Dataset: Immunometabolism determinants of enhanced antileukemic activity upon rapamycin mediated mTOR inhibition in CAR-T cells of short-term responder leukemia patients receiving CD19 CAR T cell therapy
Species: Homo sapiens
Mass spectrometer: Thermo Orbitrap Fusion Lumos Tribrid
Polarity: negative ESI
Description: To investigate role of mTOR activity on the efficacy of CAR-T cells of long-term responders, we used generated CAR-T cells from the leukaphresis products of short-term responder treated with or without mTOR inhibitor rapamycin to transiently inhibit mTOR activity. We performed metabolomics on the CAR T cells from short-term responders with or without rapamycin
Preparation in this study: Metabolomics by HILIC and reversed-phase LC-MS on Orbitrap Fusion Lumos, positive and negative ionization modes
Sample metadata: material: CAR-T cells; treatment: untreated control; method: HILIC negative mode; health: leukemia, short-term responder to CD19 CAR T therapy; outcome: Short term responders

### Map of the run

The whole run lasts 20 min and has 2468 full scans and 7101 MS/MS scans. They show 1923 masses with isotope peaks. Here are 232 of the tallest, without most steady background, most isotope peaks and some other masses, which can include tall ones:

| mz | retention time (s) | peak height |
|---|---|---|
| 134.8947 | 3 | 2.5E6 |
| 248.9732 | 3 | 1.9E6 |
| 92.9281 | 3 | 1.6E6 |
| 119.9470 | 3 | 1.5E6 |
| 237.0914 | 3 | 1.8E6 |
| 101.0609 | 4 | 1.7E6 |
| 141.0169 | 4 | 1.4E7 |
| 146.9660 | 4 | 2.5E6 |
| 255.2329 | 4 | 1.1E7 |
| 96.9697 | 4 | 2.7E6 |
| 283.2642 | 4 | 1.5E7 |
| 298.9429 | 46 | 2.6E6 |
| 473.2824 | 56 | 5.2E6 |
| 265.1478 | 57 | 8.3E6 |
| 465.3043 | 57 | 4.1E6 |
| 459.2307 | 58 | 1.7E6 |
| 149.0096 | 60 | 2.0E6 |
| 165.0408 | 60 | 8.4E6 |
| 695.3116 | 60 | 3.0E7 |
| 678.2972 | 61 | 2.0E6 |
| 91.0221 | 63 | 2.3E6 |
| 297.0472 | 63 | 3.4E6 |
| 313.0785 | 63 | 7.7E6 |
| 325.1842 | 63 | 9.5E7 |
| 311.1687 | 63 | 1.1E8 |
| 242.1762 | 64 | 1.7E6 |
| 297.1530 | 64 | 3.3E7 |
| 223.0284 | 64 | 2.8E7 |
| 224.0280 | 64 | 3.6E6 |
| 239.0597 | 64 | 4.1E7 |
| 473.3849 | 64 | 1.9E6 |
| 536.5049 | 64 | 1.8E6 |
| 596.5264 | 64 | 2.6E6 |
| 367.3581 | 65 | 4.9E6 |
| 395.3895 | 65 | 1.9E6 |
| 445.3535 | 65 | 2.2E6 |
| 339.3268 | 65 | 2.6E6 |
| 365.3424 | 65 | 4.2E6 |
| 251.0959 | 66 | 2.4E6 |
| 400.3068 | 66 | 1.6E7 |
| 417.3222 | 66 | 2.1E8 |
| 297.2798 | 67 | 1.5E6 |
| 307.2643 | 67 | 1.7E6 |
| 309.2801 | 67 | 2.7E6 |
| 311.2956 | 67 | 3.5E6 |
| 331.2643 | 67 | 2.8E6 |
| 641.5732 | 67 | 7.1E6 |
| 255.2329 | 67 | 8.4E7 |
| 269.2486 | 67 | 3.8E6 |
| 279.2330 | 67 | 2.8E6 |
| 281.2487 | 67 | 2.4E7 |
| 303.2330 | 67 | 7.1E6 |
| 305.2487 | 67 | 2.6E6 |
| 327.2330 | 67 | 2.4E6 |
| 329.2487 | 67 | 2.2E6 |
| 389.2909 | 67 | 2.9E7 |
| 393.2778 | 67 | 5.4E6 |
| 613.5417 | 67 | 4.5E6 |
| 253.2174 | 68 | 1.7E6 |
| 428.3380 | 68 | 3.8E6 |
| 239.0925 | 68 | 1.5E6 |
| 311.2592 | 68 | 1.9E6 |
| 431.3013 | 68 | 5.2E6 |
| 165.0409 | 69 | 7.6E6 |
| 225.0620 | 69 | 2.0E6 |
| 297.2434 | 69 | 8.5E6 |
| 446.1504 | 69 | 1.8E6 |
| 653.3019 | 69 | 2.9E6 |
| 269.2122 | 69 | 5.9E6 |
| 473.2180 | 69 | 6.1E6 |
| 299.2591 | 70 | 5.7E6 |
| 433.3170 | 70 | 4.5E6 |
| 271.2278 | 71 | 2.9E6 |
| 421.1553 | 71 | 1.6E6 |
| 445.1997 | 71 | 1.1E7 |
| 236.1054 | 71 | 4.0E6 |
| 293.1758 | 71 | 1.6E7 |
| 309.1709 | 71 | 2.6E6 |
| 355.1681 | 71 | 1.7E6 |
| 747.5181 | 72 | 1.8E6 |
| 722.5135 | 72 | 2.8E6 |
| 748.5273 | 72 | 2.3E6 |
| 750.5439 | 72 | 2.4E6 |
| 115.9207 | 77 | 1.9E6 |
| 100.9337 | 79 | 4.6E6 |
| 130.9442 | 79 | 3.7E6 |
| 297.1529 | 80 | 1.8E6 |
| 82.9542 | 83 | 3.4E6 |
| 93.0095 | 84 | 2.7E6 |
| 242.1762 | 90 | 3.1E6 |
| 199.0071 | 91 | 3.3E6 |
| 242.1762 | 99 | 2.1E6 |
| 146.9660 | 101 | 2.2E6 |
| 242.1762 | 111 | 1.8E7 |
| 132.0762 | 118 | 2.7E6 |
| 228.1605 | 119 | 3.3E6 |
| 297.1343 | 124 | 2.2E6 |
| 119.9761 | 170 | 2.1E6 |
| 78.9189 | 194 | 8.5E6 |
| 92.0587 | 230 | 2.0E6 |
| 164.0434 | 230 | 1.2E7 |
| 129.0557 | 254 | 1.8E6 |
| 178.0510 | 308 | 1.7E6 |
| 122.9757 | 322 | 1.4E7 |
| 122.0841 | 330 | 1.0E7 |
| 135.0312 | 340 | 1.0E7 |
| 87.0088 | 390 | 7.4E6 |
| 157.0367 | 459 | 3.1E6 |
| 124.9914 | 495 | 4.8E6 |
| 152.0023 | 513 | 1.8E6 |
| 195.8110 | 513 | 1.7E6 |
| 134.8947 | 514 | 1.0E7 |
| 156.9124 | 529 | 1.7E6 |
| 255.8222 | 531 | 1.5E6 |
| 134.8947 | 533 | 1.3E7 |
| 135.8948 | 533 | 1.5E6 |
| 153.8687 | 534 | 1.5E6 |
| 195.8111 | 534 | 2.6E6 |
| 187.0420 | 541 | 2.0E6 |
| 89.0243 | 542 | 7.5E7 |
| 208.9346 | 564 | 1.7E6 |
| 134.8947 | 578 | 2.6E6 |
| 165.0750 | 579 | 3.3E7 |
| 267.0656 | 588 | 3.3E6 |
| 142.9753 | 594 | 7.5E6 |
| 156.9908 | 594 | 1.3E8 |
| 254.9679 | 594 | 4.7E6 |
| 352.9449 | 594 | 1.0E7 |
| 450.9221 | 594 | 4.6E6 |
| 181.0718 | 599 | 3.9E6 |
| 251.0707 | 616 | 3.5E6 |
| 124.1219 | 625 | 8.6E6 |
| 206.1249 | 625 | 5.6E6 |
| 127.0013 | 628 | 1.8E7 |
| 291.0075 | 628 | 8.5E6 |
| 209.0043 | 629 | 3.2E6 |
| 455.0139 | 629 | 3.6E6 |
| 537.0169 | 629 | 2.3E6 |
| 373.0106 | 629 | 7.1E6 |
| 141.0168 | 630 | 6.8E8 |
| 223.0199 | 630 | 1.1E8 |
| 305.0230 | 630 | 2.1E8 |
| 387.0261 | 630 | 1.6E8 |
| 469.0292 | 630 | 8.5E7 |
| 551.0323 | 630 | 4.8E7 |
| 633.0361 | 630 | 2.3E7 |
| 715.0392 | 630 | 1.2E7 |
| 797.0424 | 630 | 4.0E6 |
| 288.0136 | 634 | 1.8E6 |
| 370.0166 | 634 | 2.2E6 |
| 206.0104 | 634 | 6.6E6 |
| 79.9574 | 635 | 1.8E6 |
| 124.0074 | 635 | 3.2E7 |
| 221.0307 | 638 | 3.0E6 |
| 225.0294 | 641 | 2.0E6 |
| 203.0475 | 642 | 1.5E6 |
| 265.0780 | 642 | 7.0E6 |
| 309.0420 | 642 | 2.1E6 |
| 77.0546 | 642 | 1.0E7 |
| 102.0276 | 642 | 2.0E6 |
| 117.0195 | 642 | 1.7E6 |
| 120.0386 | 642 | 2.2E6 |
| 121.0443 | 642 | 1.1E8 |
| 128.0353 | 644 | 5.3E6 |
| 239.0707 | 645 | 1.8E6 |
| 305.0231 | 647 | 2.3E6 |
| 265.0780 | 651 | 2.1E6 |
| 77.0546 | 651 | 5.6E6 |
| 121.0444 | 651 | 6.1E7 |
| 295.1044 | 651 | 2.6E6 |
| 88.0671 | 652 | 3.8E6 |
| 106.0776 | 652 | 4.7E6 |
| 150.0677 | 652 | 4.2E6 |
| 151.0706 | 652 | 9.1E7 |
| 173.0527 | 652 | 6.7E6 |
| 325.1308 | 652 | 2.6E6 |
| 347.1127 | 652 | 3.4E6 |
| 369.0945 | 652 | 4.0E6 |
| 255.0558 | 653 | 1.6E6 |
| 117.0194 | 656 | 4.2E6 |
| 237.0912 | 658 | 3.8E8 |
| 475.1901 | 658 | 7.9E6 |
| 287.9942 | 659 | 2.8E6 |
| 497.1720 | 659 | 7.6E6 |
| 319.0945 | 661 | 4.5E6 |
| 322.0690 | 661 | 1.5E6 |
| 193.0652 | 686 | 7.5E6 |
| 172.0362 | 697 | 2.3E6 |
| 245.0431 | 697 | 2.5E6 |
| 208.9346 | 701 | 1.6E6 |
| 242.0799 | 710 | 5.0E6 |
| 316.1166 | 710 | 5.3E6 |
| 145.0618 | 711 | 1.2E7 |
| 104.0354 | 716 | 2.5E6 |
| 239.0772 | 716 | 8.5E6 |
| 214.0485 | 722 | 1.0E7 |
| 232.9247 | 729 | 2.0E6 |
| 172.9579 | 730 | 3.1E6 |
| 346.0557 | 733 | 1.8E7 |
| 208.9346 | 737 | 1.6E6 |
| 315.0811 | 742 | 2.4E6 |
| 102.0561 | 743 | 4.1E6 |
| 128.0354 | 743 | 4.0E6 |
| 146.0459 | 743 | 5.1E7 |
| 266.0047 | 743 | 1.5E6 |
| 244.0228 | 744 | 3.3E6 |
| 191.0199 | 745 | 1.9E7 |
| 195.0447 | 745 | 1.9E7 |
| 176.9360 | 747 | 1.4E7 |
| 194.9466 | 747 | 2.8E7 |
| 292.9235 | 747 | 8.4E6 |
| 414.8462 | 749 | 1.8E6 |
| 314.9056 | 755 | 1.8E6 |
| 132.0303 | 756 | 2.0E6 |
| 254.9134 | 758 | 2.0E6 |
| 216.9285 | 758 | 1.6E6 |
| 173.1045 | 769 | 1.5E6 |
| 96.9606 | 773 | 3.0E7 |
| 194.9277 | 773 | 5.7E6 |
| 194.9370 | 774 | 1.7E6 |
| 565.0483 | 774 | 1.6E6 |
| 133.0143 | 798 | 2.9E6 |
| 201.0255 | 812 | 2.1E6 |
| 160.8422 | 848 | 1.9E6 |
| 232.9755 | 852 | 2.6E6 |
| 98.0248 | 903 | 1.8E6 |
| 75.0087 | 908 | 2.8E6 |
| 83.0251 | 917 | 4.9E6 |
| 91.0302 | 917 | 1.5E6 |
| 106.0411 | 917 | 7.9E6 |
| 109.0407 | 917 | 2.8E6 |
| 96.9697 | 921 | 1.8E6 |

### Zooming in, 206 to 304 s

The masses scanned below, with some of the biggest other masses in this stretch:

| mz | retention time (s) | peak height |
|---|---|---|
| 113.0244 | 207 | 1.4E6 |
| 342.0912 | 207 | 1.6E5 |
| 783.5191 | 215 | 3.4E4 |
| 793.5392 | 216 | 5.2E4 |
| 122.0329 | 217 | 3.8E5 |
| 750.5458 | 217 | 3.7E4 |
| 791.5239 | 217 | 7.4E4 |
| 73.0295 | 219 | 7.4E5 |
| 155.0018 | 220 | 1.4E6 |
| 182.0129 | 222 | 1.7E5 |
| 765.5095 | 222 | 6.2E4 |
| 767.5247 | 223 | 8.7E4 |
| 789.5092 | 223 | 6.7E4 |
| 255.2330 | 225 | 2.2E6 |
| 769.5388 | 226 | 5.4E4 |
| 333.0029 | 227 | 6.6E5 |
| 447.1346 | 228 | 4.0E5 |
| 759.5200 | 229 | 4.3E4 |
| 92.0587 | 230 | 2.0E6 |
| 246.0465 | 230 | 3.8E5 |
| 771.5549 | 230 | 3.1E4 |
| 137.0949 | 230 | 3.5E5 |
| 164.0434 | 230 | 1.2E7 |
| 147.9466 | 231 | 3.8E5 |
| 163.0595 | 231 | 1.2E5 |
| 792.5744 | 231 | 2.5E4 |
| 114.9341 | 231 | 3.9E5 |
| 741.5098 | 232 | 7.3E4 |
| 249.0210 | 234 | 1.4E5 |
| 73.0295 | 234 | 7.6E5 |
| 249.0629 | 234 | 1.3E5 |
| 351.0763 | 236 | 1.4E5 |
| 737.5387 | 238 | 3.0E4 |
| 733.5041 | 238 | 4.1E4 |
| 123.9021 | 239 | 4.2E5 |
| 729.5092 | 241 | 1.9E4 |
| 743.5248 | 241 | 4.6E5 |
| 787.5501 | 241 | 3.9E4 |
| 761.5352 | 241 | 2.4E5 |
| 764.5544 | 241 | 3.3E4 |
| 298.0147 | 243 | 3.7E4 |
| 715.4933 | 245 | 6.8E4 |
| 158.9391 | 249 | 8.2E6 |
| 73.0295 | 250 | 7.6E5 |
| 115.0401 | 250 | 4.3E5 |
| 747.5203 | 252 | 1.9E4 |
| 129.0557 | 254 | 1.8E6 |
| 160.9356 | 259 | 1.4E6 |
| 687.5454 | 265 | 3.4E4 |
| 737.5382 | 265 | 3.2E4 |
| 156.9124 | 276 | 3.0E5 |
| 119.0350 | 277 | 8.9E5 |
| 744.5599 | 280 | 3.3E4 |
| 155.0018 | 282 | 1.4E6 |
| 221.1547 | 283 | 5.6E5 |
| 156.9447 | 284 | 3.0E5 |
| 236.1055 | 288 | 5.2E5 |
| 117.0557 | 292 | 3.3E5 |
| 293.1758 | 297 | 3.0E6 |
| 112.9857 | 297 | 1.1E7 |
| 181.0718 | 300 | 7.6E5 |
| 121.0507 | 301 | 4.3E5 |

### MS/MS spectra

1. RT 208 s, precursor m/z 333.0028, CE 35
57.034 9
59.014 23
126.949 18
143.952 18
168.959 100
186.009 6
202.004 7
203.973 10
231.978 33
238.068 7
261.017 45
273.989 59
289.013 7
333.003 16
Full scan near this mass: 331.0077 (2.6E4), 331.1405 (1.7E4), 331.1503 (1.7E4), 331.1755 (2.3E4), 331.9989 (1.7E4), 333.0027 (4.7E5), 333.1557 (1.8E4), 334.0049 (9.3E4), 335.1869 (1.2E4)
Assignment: Likely metal adduct ion.

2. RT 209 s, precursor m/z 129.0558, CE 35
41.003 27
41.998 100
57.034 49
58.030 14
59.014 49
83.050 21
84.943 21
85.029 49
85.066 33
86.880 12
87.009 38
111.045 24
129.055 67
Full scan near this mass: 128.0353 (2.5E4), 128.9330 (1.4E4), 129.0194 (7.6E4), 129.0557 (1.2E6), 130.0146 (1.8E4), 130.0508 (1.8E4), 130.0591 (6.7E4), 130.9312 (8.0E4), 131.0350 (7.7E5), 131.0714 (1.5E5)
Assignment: The ion is C6H9O3-.
Annotated peaks: 41.003 C2HO-; 57.034 C3H5O-; 59.014 C2H3O2-; 83.050 C5H7O-; 85.029 C4H5O2-; 85.066 C5H9O-; 87.009 C3H3O3-; 111.045 C6H7O2-; 129.055 precursor

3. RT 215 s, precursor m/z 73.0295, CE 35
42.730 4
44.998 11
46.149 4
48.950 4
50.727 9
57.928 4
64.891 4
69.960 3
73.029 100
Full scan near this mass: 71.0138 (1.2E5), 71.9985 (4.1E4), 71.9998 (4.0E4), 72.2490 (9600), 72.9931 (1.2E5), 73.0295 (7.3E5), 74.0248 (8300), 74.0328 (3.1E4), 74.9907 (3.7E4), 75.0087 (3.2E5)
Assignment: The ion is C3H5O2-.

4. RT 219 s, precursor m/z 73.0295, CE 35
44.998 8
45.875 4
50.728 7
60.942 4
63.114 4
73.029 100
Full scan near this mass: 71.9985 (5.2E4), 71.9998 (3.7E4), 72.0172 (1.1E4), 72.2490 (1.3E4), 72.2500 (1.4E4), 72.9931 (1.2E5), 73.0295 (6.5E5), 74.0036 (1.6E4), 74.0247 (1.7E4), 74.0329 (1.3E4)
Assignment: The ion is C3H5O2-. A better scan would help confirm this.

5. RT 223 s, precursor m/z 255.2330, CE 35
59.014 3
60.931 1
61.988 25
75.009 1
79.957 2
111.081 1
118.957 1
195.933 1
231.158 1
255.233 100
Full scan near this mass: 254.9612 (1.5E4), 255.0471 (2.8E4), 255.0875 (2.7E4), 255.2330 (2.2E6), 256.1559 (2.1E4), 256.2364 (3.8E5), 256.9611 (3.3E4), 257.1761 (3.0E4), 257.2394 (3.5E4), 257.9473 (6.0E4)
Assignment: The ion is C16H31O2-.

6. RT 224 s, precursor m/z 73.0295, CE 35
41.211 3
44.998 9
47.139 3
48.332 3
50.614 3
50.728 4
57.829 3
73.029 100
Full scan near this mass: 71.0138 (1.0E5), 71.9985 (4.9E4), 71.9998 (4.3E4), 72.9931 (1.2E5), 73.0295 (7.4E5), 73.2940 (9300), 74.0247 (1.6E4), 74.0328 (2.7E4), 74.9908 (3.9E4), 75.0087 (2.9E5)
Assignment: The ion is C3H5O2-. A better scan would help confirm this.

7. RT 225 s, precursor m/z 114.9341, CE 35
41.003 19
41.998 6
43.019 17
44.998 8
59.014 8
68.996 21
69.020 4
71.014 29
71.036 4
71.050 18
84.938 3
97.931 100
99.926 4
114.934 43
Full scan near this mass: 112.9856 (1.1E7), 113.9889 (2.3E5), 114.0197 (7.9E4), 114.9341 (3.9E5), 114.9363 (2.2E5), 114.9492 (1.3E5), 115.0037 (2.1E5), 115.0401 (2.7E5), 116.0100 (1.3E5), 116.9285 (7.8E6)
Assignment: Unassigned. The spectrum may be mixed.

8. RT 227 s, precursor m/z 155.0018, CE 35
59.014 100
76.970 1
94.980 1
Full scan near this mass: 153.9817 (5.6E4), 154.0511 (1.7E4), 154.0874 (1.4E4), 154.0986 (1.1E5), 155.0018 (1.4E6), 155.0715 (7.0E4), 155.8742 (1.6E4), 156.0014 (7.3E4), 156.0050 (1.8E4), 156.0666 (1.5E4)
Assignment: Best ion formula, uncertain: C3H7O5S-. This spectrum alone may not be enough to confirm it.
Possible structures for C3H8O5S [M-H]- (probability): LLQ, O=S(=O)(O)CC(O)CO (45%); 2,2-dihydroxypropane-1-sulfonic acid, CC(O)(O)CS(=O)(=O)O (3%); other (52%)
Annotated peaks: 59.014 C2H3O2-

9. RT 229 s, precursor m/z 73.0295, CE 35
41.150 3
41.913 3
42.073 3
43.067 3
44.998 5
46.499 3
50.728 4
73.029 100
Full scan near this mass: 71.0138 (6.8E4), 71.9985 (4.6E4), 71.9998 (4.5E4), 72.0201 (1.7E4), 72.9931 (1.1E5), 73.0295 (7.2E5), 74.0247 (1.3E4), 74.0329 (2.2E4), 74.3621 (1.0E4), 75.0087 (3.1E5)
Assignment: The ion is C3H5O2-.

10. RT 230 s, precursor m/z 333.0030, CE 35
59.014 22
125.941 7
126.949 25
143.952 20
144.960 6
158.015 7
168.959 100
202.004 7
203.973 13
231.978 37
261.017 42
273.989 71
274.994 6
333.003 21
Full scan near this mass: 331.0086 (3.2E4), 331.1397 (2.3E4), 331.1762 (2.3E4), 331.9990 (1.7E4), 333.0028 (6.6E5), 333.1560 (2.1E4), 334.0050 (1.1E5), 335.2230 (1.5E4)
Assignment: Likely metal adduct ion.

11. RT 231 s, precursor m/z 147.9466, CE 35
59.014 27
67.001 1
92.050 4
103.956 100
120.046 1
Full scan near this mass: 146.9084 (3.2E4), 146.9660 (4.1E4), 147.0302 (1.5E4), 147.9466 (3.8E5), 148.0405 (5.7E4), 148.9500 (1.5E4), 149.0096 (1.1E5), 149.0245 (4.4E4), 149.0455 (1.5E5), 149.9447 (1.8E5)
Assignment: Likely inorganic or metal-containing ion. A better scan would help confirm this.

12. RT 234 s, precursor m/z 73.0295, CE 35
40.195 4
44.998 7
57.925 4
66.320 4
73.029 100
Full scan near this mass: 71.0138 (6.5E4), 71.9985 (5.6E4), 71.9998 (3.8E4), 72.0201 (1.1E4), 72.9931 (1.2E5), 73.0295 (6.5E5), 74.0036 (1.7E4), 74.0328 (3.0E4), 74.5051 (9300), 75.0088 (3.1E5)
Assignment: The ion is C3H5O2-. A better scan would help confirm this.

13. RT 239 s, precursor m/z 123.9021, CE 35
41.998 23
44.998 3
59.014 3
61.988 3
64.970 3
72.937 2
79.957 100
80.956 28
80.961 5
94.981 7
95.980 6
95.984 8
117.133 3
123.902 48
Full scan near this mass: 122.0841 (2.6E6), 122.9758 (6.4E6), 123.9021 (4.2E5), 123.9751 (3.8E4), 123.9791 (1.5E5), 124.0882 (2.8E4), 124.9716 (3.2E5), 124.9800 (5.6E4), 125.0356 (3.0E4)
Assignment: Likely inorganic or metal-containing ion.

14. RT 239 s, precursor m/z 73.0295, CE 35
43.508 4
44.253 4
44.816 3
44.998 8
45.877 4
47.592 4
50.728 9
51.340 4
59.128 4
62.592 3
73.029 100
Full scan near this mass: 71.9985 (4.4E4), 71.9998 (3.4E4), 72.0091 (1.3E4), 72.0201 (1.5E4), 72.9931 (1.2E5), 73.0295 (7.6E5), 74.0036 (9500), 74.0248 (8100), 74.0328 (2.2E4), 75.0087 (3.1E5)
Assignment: The ion is C3H5O2-. A better scan would help confirm this.

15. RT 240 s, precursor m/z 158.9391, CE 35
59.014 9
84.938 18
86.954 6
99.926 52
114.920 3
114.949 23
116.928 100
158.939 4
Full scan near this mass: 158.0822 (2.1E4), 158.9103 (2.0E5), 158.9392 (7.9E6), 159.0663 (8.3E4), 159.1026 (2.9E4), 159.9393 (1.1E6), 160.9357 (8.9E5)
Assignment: Likely inorganic or metal-containing ion.

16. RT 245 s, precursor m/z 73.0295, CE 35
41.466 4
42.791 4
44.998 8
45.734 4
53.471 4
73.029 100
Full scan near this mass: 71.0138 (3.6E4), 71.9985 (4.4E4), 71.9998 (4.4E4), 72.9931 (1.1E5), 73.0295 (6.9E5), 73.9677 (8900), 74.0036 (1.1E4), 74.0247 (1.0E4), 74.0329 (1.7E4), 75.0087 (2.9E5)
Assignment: The ion is C3H5O2-. A better scan would help confirm this.

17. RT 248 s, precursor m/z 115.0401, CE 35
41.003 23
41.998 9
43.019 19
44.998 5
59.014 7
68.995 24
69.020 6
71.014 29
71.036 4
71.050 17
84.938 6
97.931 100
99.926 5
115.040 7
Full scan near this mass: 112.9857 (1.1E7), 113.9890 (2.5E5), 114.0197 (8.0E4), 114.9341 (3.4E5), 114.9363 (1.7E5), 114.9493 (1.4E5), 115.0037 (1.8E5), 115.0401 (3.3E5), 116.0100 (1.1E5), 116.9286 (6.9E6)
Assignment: The ion is C5H7O3-. The spectrum may be mixed.

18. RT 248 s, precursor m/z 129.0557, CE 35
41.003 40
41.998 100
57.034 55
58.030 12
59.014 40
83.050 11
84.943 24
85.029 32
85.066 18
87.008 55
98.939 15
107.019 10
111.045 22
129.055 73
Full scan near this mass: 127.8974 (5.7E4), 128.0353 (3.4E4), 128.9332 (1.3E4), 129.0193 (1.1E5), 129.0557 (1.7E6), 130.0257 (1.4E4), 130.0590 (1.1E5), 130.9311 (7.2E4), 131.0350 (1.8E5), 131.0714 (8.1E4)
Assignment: The ion is C6H9O3-.
Annotated peaks: 41.003 C2HO-; 57.034 C3H5O-; 59.014 C2H3O2-; 83.050 C5H7O-; 85.029 C4H5O2-; 85.066 C5H9O-; 87.008 C3H3O3-; 111.045 C6H7O2-; 129.055 precursor

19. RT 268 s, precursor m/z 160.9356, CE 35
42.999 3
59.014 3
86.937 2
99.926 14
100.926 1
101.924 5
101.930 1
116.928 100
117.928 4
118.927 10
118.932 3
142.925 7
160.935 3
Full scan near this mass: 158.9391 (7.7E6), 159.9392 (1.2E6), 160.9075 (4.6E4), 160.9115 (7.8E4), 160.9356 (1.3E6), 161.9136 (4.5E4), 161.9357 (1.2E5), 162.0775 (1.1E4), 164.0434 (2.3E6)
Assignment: Likely inorganic or metal-containing ion.

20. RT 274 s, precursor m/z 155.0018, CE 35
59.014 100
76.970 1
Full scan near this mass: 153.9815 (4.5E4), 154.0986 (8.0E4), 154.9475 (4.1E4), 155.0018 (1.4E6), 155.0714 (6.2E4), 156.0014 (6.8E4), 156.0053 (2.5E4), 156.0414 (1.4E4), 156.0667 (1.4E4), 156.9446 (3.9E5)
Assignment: [M+CH3COO]- of CH4O3S; best candidate, uncertain: Methanesulfonic acid, CS(=O)(=O)O. This ion alone may not settle the call.
Annotated peaks: 59.014 C2H3O2-

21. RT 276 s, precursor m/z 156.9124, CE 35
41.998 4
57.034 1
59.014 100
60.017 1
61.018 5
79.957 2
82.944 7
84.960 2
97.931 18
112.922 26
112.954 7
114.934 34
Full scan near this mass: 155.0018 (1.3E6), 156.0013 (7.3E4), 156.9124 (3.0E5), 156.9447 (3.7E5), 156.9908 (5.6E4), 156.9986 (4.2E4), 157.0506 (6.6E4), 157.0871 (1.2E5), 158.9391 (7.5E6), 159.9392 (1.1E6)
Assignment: No confident match or formula. The spectrum may be mixed.

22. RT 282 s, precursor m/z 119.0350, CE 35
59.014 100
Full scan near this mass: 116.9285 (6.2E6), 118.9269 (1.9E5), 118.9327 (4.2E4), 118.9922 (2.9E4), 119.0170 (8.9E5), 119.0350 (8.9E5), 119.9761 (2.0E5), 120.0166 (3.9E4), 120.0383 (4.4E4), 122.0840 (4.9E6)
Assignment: The ion is C4H7O4-. This ion alone may not settle the call. The spectrum may be mixed.
Annotated peaks: 59.014 C2H3O2-

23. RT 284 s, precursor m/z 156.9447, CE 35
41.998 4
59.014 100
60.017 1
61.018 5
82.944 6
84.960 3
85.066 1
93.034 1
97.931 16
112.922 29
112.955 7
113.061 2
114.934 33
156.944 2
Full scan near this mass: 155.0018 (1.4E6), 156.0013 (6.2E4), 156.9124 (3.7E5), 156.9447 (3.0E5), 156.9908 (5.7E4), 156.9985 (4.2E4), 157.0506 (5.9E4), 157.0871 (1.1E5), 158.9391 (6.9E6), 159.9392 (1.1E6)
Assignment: Probably not a sample metabolite as such: nickel adduct ion, NiC5H2NNa-. The spectrum may be mixed.

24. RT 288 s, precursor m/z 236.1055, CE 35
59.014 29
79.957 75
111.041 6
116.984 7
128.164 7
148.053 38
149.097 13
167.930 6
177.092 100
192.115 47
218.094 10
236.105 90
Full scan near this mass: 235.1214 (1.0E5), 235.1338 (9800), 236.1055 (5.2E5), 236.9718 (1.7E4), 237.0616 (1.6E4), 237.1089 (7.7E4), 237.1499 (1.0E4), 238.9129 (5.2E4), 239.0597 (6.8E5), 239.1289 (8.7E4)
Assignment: Neutral losses: CO2 to 192.115. Small ions: 59.014 C2H3O2-.

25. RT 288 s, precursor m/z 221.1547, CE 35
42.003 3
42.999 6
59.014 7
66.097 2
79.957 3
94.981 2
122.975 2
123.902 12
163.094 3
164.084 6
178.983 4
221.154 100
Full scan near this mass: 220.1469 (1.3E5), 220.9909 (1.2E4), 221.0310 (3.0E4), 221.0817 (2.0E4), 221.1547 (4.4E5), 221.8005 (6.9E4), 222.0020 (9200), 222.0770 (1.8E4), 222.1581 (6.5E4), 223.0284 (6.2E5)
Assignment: Ion C14H21O2-, likely [M-H]- of C14H22O2; structure open.

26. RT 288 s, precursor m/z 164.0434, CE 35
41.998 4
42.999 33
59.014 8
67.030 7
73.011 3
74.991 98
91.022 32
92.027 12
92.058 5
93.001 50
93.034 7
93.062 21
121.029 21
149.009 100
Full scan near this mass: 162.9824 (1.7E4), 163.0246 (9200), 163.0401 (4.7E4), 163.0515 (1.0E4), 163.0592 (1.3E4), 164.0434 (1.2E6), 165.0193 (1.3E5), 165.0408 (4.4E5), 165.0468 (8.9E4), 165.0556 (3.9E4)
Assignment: Small ions: 67.030 C3H3N2-, 59.014 C2H3O2-.

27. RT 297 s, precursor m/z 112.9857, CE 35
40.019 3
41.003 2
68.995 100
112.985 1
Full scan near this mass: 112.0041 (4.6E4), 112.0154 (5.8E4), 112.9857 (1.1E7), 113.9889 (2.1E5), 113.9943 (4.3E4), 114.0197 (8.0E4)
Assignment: Ion C2F3O2-, likely [M-H]- of C2HF3O2; structure open. Likely class: Carboxylic acids and derivatives.
Possible structures for C2HF3O2 [M-H]- (probability): Trifluoroacetic acid, O=C(O)C(F)(F)F (52%); other (48%)
Annotated peaks: 68.995 CF3-; 112.985 precursor

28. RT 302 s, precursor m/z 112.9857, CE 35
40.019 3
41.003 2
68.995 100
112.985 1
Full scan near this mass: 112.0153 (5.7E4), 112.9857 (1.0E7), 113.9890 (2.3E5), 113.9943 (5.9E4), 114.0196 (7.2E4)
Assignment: Ion C2F3O2-, likely [M-H]- of C2HF3O2; structure open. Likely class: Carboxylic acids and derivatives.
Possible structures for C2HF3O2 [M-H]- (probability): Trifluoroacetic acid, O=C(O)C(F)(F)F (52%); other (48%)
Annotated peaks: 68.995 CF3-; 112.985 precursor

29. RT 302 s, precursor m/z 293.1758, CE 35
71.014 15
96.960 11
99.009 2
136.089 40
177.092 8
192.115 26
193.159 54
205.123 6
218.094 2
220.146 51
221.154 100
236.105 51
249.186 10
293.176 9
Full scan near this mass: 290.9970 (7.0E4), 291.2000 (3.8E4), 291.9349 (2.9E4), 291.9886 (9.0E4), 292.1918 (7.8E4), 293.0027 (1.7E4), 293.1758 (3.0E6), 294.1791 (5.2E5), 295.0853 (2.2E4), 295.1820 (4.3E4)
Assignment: Level 4: C17H25O4-.
Annotated peaks: 71.014 C3H3O2-; 136.089 C9H12O-•; 177.092 C11H13O2-; 192.115 C12H16O2-•; 193.159 C13H21O-; 205.123 C13H17O2-; 220.146 C14H20O2-•; 221.154 C14H21O2-; 236.105 C13H16O4-•; 249.186 C16H25O2-; 293.176 precursor

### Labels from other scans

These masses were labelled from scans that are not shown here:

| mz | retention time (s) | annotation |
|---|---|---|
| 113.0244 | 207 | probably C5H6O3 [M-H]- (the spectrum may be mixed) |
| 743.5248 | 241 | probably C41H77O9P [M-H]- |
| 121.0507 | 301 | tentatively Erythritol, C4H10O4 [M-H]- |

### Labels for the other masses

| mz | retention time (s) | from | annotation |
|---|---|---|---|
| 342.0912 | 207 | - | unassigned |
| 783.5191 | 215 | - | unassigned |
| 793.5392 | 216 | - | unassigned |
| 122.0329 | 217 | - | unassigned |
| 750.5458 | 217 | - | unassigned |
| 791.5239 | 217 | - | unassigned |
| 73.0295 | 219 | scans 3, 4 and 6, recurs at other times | probably C3H5O2- (perhaps background, or a peak's tail) |
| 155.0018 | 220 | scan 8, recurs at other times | tentatively C3H7O5S- (perhaps background, or a peak's tail) |
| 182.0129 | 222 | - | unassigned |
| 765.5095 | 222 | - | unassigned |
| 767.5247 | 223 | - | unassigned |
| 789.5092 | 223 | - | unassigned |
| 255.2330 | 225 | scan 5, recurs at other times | probably C16H31O2- (perhaps background, or a peak's tail) |
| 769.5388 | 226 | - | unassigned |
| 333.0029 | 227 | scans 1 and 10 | probably a metal adduct ion |
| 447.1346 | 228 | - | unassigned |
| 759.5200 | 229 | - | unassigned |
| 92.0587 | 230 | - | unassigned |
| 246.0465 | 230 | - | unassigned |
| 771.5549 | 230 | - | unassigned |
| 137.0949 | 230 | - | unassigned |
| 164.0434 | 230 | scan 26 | unassigned |
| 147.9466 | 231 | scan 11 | probably an inorganic or metal-containing ion |
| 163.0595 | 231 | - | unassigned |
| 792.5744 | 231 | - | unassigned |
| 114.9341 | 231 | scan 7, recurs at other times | unassigned (perhaps background, or a peak's tail) |
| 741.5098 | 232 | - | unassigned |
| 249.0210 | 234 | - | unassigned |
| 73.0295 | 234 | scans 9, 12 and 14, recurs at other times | probably C3H5O2- (perhaps background, or a peak's tail) |
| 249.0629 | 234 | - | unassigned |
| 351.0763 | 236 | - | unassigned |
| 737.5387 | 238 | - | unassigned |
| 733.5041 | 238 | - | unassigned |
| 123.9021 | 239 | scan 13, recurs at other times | probably an inorganic or metal-containing ion (perhaps background, or a peak's tail) |
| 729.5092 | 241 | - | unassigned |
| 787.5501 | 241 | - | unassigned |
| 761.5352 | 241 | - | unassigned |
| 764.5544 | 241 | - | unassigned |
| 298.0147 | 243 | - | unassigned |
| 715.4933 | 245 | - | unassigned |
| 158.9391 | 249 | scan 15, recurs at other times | probably an inorganic or metal-containing ion (perhaps background, or a peak's tail) |
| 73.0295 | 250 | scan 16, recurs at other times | probably C3H5O2- (perhaps background, or a peak's tail) |
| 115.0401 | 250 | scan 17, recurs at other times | probably C5H7O3- (the spectrum may be mixed) (perhaps background, or a peak's tail) |
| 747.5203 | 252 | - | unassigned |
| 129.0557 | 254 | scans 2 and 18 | C6H9O3- |
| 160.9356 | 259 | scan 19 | probably an inorganic or metal-containing ion |
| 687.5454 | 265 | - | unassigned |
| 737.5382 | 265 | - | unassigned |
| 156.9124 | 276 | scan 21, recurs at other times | unassigned (perhaps background, or a peak's tail) |
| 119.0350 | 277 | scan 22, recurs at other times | probably C4H7O4- (the spectrum may be mixed) (perhaps background, or a peak's tail) |
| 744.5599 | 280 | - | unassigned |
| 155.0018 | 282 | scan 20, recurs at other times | tentatively Methanesulfonic acid, CH4O3S [M+CH3COO]-, usually a lab contaminant (perhaps background, or a peak's tail) |
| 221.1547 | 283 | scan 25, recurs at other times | probably C14H22O2 [M-H]- (perhaps background, or a peak's tail) |
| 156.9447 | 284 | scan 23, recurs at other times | probably a nickel adduct ion (perhaps background, or a peak's tail) |
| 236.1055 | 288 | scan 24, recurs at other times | unassigned (perhaps background, or a peak's tail) |
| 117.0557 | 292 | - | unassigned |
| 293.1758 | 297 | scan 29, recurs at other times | C17H25O4- (perhaps background, or a peak's tail) |
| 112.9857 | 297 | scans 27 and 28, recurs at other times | probably C2HF3O2 [M-H]- (perhaps background, or a peak's tail) |
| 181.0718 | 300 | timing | probably [M+CH3COO]- of the molecule that gives 121.0507 (tentatively Erythritol) |

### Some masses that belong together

- At 301 s, 2 masses probably come from one molecule, tentatively Erythritol (C4H10O4): 121.0507 [M-H]- and 181.0718 [M+CH3COO]-.